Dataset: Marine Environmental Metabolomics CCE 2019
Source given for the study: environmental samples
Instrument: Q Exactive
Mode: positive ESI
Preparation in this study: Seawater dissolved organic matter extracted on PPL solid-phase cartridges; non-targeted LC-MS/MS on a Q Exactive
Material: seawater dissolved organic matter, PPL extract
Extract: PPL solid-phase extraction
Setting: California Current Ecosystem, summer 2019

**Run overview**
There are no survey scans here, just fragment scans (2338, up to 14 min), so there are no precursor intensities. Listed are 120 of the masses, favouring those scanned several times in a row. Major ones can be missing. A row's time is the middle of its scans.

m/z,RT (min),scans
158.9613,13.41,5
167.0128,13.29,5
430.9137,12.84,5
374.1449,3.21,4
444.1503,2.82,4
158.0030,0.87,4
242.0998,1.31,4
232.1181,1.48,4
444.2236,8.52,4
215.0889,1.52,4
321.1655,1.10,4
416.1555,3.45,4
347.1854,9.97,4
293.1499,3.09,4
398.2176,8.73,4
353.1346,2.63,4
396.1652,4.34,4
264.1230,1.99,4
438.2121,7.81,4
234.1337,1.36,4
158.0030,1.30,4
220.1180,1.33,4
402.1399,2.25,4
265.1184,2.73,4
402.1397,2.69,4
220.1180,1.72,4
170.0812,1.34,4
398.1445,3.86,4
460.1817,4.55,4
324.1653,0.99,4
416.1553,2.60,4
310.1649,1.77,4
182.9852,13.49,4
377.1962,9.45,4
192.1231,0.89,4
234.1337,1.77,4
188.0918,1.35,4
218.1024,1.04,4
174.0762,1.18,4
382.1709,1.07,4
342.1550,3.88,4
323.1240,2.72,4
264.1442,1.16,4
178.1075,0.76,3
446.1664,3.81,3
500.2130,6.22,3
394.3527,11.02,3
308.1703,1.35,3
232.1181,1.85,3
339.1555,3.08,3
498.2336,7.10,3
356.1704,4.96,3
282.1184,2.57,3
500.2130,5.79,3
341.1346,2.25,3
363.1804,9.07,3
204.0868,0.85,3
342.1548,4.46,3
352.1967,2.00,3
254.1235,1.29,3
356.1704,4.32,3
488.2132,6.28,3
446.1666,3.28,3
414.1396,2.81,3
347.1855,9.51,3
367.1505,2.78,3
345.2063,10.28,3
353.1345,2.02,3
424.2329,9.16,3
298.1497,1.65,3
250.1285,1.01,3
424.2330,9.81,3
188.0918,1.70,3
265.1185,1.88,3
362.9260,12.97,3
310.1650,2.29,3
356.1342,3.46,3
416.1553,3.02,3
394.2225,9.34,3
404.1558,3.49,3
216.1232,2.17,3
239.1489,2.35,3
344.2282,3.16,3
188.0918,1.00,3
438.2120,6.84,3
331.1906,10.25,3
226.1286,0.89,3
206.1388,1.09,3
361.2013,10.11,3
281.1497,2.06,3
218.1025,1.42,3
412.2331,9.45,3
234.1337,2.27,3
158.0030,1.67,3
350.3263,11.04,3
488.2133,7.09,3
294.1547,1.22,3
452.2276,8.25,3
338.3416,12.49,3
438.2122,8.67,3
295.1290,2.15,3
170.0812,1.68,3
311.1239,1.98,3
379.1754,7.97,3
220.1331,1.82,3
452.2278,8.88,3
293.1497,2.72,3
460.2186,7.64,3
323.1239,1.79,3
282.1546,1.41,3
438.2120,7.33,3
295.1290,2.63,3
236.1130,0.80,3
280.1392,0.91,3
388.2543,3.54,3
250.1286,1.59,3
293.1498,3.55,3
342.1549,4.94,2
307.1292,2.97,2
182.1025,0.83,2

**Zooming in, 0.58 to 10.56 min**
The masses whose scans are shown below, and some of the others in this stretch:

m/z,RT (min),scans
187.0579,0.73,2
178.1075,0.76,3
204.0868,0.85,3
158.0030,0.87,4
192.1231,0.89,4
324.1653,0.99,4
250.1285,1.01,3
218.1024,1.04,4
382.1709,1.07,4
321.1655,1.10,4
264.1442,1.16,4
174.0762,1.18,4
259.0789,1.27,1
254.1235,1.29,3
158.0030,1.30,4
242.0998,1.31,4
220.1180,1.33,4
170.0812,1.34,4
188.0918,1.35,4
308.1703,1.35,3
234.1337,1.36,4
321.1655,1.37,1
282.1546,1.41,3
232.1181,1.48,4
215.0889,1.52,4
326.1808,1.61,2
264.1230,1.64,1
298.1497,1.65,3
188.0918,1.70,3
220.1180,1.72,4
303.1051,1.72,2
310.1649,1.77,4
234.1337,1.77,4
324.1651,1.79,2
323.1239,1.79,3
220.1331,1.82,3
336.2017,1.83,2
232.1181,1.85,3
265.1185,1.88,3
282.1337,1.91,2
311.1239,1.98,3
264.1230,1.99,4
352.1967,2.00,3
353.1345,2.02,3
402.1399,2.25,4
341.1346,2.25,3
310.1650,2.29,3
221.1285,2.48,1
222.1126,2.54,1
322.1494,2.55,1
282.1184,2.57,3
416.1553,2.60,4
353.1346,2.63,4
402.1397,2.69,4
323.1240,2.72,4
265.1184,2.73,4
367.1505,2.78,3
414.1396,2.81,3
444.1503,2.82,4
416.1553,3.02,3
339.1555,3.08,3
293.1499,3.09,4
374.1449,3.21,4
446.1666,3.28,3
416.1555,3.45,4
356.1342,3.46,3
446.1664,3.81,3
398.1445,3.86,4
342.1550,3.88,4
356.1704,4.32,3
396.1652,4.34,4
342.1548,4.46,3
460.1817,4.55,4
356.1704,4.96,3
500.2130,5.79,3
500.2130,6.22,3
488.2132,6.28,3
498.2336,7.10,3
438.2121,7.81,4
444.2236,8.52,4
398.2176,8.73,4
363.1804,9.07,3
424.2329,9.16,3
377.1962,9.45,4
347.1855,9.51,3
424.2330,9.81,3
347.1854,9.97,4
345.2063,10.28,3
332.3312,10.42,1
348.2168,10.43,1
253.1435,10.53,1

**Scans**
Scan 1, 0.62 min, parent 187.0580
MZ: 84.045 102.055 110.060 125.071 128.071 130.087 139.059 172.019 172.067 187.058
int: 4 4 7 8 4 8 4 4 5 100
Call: Fragments with one fitting formula: 110.060 C6H8NO+, 84.045 C4H6NO+. Commonly read as 84.045 (glutamate or glutamine fragment), though other structures fit. No formula scored well. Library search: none.

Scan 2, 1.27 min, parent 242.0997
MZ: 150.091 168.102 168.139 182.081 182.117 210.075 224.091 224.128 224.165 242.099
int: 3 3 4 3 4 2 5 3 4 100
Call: Tentative composition C9H17NNaO5+.
Annotated peaks:
- 242.099 precursor
- 224.091 C9H15NNaO4+ loss of H2O
- 210.075 C8H13NNaO4+ loss of CH4O
- 182.081 C9H12NO3+
- 168.102 C9H14NO2+
- 150.091 C9H12NO+

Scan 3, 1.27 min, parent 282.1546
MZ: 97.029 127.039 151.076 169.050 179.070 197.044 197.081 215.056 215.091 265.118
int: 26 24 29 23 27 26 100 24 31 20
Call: Tentative composition C11H24NO7+.
Annotated peaks:
- 197.081 C10H13O4+
- 179.070 C10H11O3+
- 169.050 C8H9O4+
- 151.076 C9H11O2+
- 127.039 C6H7O3+
- 97.029 C5H5O2+

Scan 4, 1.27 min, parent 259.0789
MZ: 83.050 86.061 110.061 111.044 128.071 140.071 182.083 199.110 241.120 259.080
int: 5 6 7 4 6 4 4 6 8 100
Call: The ion is C9H16NaO7+. Another ion of the same compound would help confirm this.

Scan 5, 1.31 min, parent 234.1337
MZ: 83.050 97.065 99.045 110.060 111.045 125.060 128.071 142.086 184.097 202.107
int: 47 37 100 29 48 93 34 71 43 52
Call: [M+H]+ of C10H19NO5; a weak lead is N-(4-hydroxy-2,5-dimethoxy-6-methyloxan-3-yl)acetamide, COC1OC(C)C(OC)C(O)C1NC(C)=O or something close to it. Class: Organooxygen compounds.
Annotated peaks:
- 202.107 C9H16NO4+ loss of CH4O
- 184.097 C9H14NO3+
- 142.086 C7H12NO2+ loss of C3H8O3
- 128.071 C6H10NO2+
- 125.060 C7H9O2+
- 111.045 C6H7O2+
- 110.060 C6H8NO+
- 99.045 C5H7O2+
- 97.065 C6H9O+
- 83.050 C5H7O+

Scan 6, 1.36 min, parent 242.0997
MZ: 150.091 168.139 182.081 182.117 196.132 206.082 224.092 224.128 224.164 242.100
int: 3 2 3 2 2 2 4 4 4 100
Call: Tentative composition C9H17NNaO5+. This scan alone may not settle the call.

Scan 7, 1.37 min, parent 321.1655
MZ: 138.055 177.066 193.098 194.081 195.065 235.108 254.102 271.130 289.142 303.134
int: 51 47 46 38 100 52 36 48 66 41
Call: C13H25N2O7+; most likely C13H24N2O7 as [M+H]+. No structure assigned.
Annotated peaks:
- 271.130 C12H19N2O5+
- 254.102 C12H16NO5+
- 235.108 C12H15N2O3+
- 195.065 C10H11O4+
- 194.081 C10H12NO3+
- 193.098 C10H13N2O2+
- 138.055 C7H8NO2+

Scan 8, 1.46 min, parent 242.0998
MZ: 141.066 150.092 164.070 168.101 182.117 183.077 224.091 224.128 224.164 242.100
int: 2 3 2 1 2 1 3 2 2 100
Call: Tentative composition C9H17NNaO5+. This scan alone may not settle the call.
Annotated peaks:
- 242.100 precursor
- 224.091 C9H15NNaO4+ loss of H2O
- 164.070 C9H10NO2+
- 150.092 C9H12NO+

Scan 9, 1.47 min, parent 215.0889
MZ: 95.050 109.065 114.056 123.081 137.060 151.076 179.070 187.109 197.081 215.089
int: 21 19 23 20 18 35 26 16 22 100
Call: Tentative composition C8H16NaO5+. This scan alone may not settle the call.
Annotated peaks:
- 215.089 precursor
- 137.060 C8H9O2+
- 123.081 C8H11O+
- 109.065 C7H9O+
- 95.050 C6H7O+

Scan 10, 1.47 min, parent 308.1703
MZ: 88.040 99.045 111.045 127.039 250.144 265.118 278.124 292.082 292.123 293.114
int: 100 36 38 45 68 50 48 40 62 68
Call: Tentative composition C13H26NO7+.
Annotated peaks:
- 278.124 C11H20NO7+ loss of C2H6
- 127.039 C6H7O3+
- 111.045 C6H7O2+
- 99.045 C5H7O2+
- 88.040 C3H6NO2+

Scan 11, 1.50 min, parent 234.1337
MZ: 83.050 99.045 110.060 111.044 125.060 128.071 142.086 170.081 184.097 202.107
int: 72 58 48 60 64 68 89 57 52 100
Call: [M+H]+ of C10H19NO5; a weak lead is N-(4-hydroxy-2,5-dimethoxy-6-methyloxan-3-yl)acetamide, COC1OC(C)C(OC)C(O)C1NC(C)=O or something close to it. Class: Organooxygen compounds.
Annotated peaks:
- 202.107 C9H16NO4+ loss of CH4O
- 184.097 C9H14NO3+
- 170.081 C8H12NO3+
- 142.086 C7H12NO2+ loss of C3H8O3
- 128.071 C6H10NO2+
- 125.060 C7H9O2+
- 111.044 C6H7O2+
- 110.060 C6H8NO+
- 99.045 C5H7O2+
- 83.050 C5H7O+

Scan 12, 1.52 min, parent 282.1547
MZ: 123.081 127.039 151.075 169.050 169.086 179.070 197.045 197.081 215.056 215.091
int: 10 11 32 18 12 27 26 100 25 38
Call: Tentative composition C11H24NO7+.
Annotated peaks:
- 215.091 C10H15O5+
- 197.081 C10H13O4+
- 179.070 C10H11O3+
- 169.086 C9H13O3+
- 169.050 C8H9O4+
- 151.075 C9H11O2+
- 127.039 C6H7O3+
- 123.081 C8H11O+

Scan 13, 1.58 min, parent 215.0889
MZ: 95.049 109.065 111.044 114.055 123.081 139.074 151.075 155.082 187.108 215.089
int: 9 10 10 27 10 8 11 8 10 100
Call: Tentative composition C8H16NaO5+. This scan alone may not settle the call.

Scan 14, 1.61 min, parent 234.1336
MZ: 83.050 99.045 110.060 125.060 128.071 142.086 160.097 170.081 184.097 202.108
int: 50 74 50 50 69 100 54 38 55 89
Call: [M+H]+ of C10H19NO5; a weak lead is N-(4-hydroxy-2,5-dimethoxy-6-methyloxan-3-yl)acetamide, COC1OC(C)C(OC)C(O)C1NC(C)=O or something close to it. Class: Organooxygen compounds.
Annotated peaks:
- 202.108 C9H16NO4+ loss of CH4O
- 184.097 C9H14NO3+
- 170.081 C8H12NO3+
- 160.097 C7H14NO3+ loss of C3H6O2
- 142.086 C7H12NO2+ loss of C3H8O3
- 128.071 C6H10NO2+
- 125.060 C7H9O2+
- 110.060 C6H8NO+
- 99.045 C5H7O2+
- 83.050 C5H7O+

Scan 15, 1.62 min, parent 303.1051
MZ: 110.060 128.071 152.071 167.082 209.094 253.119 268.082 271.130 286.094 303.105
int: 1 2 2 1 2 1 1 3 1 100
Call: Fragments with one fitting formula: 128.071 C6H10NO2+, 110.060 C6H8NO+. No formula scored well. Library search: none.

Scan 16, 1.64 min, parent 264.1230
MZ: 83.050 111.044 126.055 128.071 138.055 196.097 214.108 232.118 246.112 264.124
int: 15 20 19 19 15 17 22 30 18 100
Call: The ion is C14H18NO4+.
Annotated peaks:
- 264.124 precursor
- 214.108 C10H16NO4+ loss of C4H2
- 196.097 C10H14NO3+ loss of C4H4O
- 138.055 C7H8NO2+
- 128.071 C6H10NO2+
- 126.055 C6H8NO2+
- 111.044 C6H7O2+
- 83.050 C5H7O+

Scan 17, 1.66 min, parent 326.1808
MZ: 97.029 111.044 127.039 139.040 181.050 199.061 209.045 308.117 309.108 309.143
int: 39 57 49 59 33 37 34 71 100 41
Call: Fragments with one fitting formula: 139.040 C7H7O3+, 111.044 C6H7O2+, 97.029 C5H5O2+. No formula scored well. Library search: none.

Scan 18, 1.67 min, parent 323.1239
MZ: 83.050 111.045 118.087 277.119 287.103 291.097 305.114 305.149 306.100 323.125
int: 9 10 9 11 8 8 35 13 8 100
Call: Tentative composition C15H19N2O6+.
Annotated peaks:
- 323.125 precursor
- 305.114 C15H17N2O5+ loss of H2O
- 291.097 C14H15N2O5+ loss of CH4O
- 287.103 C15H15N2O4+ loss of 2 H2O
- 277.119 C14H17N2O4+ loss of CH2O2
- 118.087 C5H12NO2+
- 111.045 C6H7O2+
- 83.050 C5H7O+

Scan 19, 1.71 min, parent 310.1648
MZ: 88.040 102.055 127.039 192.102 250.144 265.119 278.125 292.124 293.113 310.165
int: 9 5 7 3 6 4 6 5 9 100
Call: Tentative composition C16H24NO5+.
Annotated peaks:
- 310.165 precursor
- 250.144 C14H20NO3+ loss of C2H4O2
- 192.102 C11H14NO2+
- 127.039 C6H7O3+
- 102.055 C4H8NO2+
- 88.040 C3H6NO2+

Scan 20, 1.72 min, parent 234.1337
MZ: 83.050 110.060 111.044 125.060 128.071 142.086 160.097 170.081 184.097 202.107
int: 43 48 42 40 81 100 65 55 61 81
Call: [M+H]+ of C10H19NO5; a weak lead is N-(4-hydroxy-2,5-dimethoxy-6-methyloxan-3-yl)acetamide, COC1OC(C)C(OC)C(O)C1NC(C)=O or something close to it. Class: Organooxygen compounds.
Annotated peaks:
- 202.107 C9H16NO4+ loss of CH4O
- 184.097 C9H14NO3+
- 170.081 C8H12NO3+
- 160.097 C7H14NO3+ loss of C3H6O2
- 142.086 C7H12NO2+ loss of C3H8O3
- 128.071 C6H10NO2+
- 125.060 C7H9O2+
- 111.044 C6H7O2+
- 110.060 C6H8NO+
- 83.050 C5H7O+

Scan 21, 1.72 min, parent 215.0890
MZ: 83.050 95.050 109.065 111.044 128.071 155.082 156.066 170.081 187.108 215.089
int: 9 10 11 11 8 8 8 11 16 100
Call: Tentative composition C8H16NaO5+. This scan alone may not settle the call.

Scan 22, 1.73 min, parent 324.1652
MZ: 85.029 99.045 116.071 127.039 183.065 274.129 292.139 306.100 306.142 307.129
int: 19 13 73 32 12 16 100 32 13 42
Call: Precursor loses CH4O to 292.139. Fragments with one fitting formula: 116.071 C5H10NO2+, 99.045 C5H7O2+, 85.029 C4H5O2+. No formula scored well. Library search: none.

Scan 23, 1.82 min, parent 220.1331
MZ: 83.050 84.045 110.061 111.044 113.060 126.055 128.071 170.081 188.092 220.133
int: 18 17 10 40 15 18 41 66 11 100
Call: C13H18NO2+; most likely C13H17NO2 as [M+H]+. No structure assigned.
Annotated peaks:
- 220.133 precursor
- 128.071 C6H10NO2+ loss of C7H8
- 126.055 C6H8NO2+ loss of C7H10
- 113.060 C6H9O2+
- 111.044 C6H7O2+
- 110.061 C6H8NO+
- 84.045 C4H6NO+
- 83.050 C5H7O+

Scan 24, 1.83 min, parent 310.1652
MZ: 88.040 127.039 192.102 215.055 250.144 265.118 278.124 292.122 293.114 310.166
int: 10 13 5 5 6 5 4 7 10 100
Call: Tentative composition C16H24NO5+.
Annotated peaks:
- 310.166 precursor
- 250.144 C14H20NO3+ loss of C2H4O2
- 192.102 C11H14NO2+
- 127.039 C6H7O3+
- 88.040 C3H6NO2+

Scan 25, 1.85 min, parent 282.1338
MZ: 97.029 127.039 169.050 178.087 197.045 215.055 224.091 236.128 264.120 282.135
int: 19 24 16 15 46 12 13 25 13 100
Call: [M+H]+ of C14H19NO5; probably CC(=O)CC(C)NC(Cc1ccc(O)c(O)c1)C(=O)O or a near isomer.
Annotated peaks:
- 282.135 precursor
- 236.128 C13H18NO3+ loss of CH2O2
- 197.045 C9H9O5+ loss of C5H11N
- 178.087 C10H12NO2+
- 169.050 C8H9O4+
- 127.039 C6H7O3+
- 97.029 C5H5O2+

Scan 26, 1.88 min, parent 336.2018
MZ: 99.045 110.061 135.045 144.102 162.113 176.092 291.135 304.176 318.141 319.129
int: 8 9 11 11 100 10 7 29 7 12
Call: Tentative composition C15H30NO7+.
Annotated peaks:
- 304.176 C14H26NO6+ loss of CH4O
- 176.092 C7H14NO4+
- 162.113 C7H16NO3+
- 144.102 C7H14NO2+
- 135.045 C8H7O2+
- 110.061 C6H8NO+
- 99.045 C5H7O2+

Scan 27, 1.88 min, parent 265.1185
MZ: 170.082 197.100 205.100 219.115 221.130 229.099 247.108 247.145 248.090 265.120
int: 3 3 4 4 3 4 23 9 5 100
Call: Tentative composition C13H17N2O4+. May be an in-source fragment.
Annotated peaks:
- 265.120 precursor
- 247.108 C13H15N2O3+ loss of H2O
- 229.099 C13H13N2O2+ loss of 2 H2O
- 221.130 C12H17N2O2+ loss of CO2
- 170.082 C8H12NO3+ loss of C5H5NO

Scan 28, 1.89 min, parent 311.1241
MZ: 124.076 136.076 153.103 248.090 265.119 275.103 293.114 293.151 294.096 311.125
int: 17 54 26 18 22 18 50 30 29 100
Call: [M+H]+ of C14H18N2O6; a weak lead is NC(=O)CCC(NC(Cc1ccc(O)cc1)C(=O)O)C(=O)O or something close to it. Class: Carboxylic acids and derivatives.
Structure candidates for C14H18N2O6 [M+H]+, most likely first:
- NC(=O)CCC(NC(Cc1ccc(O)cc1)C(=O)O)C(=O)O: 17%
- other: 83%
Annotated peaks:
- 311.125 precursor
- 293.114 C14H17N2O5+ loss of H2O
- 275.103 C14H15N2O4+ loss of 2 H2O
- 265.119 C13H17N2O4+ loss of CH2O2
- 153.103 C8H13N2O+
- 136.076 C8H10NO+
- 124.076 C7H10NO+

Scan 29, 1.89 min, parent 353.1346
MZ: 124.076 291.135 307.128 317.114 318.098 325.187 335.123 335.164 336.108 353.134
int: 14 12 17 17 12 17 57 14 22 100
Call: Tentative composition C16H21N2O7+.
Annotated peaks:
- 353.134 precursor
- 336.108 C16H18NO7+ loss of NH3
- 318.098 C16H16NO6+ loss of H2O + NH3
- 317.114 C16H17N2O5+ loss of 2 H2O
- 291.135 C15H19N2O4+ loss of CH2O3
- 124.076 C7H10NO+

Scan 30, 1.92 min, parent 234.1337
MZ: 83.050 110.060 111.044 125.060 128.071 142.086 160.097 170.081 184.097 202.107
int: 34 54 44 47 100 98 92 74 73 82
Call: [M+H]+ of C10H19NO5; a weak lead is N-(4-hydroxy-2,5-dimethoxy-6-methyloxan-3-yl)acetamide, COC1OC(C)C(OC)C(O)C1NC(C)=O or something close to it. Class: Organooxygen compounds.
Annotated peaks:
- 202.107 C9H16NO4+ loss of CH4O
- 184.097 C9H14NO3+
- 170.081 C8H12NO3+
- 160.097 C7H14NO3+ loss of C3H6O2
- 142.086 C7H12NO2+ loss of C3H8O3
- 128.071 C6H10NO2+
- 125.060 C7H9O2+
- 111.044 C6H7O2+
- 110.060 C6H8NO+
- 83.050 C5H7O+

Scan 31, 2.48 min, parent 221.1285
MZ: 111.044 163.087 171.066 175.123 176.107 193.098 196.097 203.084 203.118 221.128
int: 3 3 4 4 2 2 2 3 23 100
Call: The ion is C12H17N2O2+.
Annotated peaks:
- 221.128 precursor
- 203.118 C12H15N2O+ loss of H2O
- 193.098 C10H13N2O2+ loss of C2H4
- 176.107 C11H14NO+ loss of CH3NO
- 175.123 C11H15N2+ loss of CH2O2
- 163.087 C9H11N2O+ loss of C3H6O
- 111.044 C6H7O2+

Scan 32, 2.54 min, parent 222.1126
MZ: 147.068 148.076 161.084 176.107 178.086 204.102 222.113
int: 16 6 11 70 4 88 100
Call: The ion is C12H16NO3+.
Annotated peaks:
- 222.113 precursor
- 204.102 C12H14NO2+ loss of H2O
- 176.107 C11H14NO+ loss of CH2O2
- 161.084 C10H11NO+•
- 148.076 C9H10NO+ loss of C3H6O2
- 147.068 C9H9NO+•

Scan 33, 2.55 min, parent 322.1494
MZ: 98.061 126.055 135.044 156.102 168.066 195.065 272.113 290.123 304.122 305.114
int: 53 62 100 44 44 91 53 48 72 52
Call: C13H24NO8+; most likely C13H23NO8 as [M+H]+. No structure assigned. Class: Organooxygen compounds.
Annotated peaks:
- 290.123 C12H20NO7+ loss of CH4O
- 272.113 C12H18NO6+
- 195.065 C10H11O4+
- 168.066 C8H10NO3+
- 156.102 C8H14NO2+
- 135.044 C8H7O2+
- 126.055 C6H8NO2+
- 98.061 C5H8NO+

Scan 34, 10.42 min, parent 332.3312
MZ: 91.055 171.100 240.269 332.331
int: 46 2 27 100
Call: [M]+ of C23H42N: Benzyl-dimethyl-tetradecylammonium, CCCCCCCCCCCCCC[N+](C)(C)Cc1ccccc1, or an isomer much like it. Class: Benzene and substituted derivatives.
Annotated peaks:
- 332.331 precursor
- 240.269 C16H34N+ loss of C7H8
- 91.055 C7H7+

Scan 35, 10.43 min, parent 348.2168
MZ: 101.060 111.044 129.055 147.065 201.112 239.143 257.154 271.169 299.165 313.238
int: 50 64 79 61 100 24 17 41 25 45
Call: C20H30NO4+; most likely C20H26O4 as [M+NH4]+. No structure assigned.
Annotated peaks:
- 299.165 C19H23O3+
- 271.169 C18H23O2+ loss of C2H7NO2
- 257.154 C17H21O2+ loss of C3H9NO2
- 239.143 C17H19O+
- 201.112 C10H17O4+
- 147.065 C6H11O4+
- 129.055 C6H9O3+
- 111.044 C6H7O2+
- 101.060 C5H9O2+

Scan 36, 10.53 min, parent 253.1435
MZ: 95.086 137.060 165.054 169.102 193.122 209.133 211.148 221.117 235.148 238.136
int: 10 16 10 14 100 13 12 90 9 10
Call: C14H21O4+; most likely C14H20O4 as [M+H]+. No structure assigned.
Structure candidates for C14H20O4 [M+H]+, most likely first:
- COC(=O)CCC(=O)C1=C(C)C(=O)CCC1(C)C (in silico): 9%
- COC(=O)C1(C)CC2C(=O)CC1(C)C(=O)C2(C)C: 7%
- other: 84%
Annotated peaks:
- 221.117 C13H17O3+ loss of CH4O
- 193.122 C12H17O2+ loss of C2H4O2
- 169.102 C13H13+
- 165.054 C9H9O3+ loss of C5H12O
- 137.060 C8H9O2+
- 95.086 C7H11+

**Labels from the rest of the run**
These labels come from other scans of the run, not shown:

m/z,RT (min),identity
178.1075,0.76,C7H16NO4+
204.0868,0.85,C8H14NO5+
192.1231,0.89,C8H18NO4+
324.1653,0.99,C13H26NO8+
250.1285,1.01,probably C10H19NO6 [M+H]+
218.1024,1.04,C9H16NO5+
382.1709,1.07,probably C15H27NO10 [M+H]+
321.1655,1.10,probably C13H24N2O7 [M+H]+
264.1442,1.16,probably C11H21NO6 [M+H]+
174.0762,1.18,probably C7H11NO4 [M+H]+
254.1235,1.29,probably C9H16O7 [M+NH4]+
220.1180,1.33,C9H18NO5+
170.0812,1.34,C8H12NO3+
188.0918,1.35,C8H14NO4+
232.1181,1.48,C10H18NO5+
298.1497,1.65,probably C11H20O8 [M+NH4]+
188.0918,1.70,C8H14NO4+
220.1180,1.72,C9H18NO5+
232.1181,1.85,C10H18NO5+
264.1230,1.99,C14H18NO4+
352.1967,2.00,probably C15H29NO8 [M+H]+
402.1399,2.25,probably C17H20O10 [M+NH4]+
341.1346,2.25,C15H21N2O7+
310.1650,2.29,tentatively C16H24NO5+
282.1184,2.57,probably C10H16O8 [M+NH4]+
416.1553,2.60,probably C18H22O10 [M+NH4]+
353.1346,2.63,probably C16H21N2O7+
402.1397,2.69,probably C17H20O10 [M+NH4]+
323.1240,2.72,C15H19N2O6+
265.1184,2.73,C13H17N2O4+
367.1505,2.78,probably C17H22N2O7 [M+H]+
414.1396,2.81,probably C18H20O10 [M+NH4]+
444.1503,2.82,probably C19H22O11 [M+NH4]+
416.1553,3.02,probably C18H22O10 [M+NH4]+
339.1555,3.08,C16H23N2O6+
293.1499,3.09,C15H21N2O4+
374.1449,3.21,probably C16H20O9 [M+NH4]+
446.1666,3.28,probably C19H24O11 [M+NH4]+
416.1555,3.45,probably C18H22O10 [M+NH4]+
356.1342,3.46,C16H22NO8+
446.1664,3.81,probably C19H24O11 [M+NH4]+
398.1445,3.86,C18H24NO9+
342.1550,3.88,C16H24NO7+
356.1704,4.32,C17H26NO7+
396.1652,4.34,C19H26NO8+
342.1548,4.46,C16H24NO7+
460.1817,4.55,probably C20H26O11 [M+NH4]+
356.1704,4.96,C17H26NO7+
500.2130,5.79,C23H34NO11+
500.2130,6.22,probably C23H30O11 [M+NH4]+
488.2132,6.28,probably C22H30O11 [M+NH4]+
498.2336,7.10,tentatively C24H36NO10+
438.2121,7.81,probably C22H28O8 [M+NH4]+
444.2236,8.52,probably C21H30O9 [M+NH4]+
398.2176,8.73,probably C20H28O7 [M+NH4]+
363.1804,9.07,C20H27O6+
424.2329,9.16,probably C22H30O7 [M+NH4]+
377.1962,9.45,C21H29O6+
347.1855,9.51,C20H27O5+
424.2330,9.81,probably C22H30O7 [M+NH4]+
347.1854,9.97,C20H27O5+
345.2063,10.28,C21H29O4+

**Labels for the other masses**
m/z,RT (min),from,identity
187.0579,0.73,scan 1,unknown
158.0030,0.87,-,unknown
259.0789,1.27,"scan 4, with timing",probably [M+Na]+ of the molecule that gives 254.1235 (C9H16O7)
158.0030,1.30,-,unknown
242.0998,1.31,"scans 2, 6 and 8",tentatively C9H17NNaO5+
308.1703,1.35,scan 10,tentatively C13H26NO7+
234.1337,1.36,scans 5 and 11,"tentatively N-(4-hydroxy-2,5-dimethoxy-6-methyloxan-3-yl)acetamide or an isomer, C10H19NO5 [M+H]+"
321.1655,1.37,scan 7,probably C13H24N2O7 [M+H]+
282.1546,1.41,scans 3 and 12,tentatively C11H24NO7+
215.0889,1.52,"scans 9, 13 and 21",tentatively C8H16NaO5+
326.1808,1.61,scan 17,unknown
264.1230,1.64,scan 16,C14H18NO4+
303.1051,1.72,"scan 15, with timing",probably [M+Na]+ of the molecule that gives 298.1497 (C11H20O8)
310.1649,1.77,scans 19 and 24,tentatively C16H24NO5+
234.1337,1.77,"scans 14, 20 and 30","tentatively N-(4-hydroxy-2,5-dimethoxy-6-methyloxan-3-yl)acetamide or an isomer, C10H19NO5 [M+H]+"
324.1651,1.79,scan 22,unknown
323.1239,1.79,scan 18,tentatively C15H19N2O6+
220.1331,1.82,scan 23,probably C13H17NO2 [M+H]+
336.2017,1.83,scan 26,tentatively C15H30NO7+
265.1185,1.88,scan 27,tentatively C13H17N2O4+
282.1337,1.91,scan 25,"likely CC(=O)CC(C)NC(Cc1ccc(O)c(O)c1)C(=O)O or an isomer, C14H19NO5 [M+H]+"
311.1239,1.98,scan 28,"tentatively NC(=O)CCC(NC(Cc1ccc(O)cc1)C(=O)O)C(=O)O or an isomer, C14H18N2O6 [M+H]+"
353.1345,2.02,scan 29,tentatively C16H21N2O7+
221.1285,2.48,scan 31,C12H17N2O2+
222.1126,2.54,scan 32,C12H16NO3+
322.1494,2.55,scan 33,probably C13H23NO8 [M+H]+
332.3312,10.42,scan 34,"Benzyl-dimethyl-tetradecylammonium or an isomer, C23H42N [M]+, usually a lab contaminant"
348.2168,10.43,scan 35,probably C20H26O4 [M+NH4]+
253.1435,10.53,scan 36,probably C14H20O4 [M+H]+

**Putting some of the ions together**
- At 1.29 min, 2 masses probably come from one molecule, C9H16O7: 254.1235 [M+NH4]+ and 259.0789 [M+Na]+.
- At 1.65 min, 2 masses probably come from one molecule, C11H20O8: 298.1497 [M+NH4]+ and 303.1051 [M+Na]+.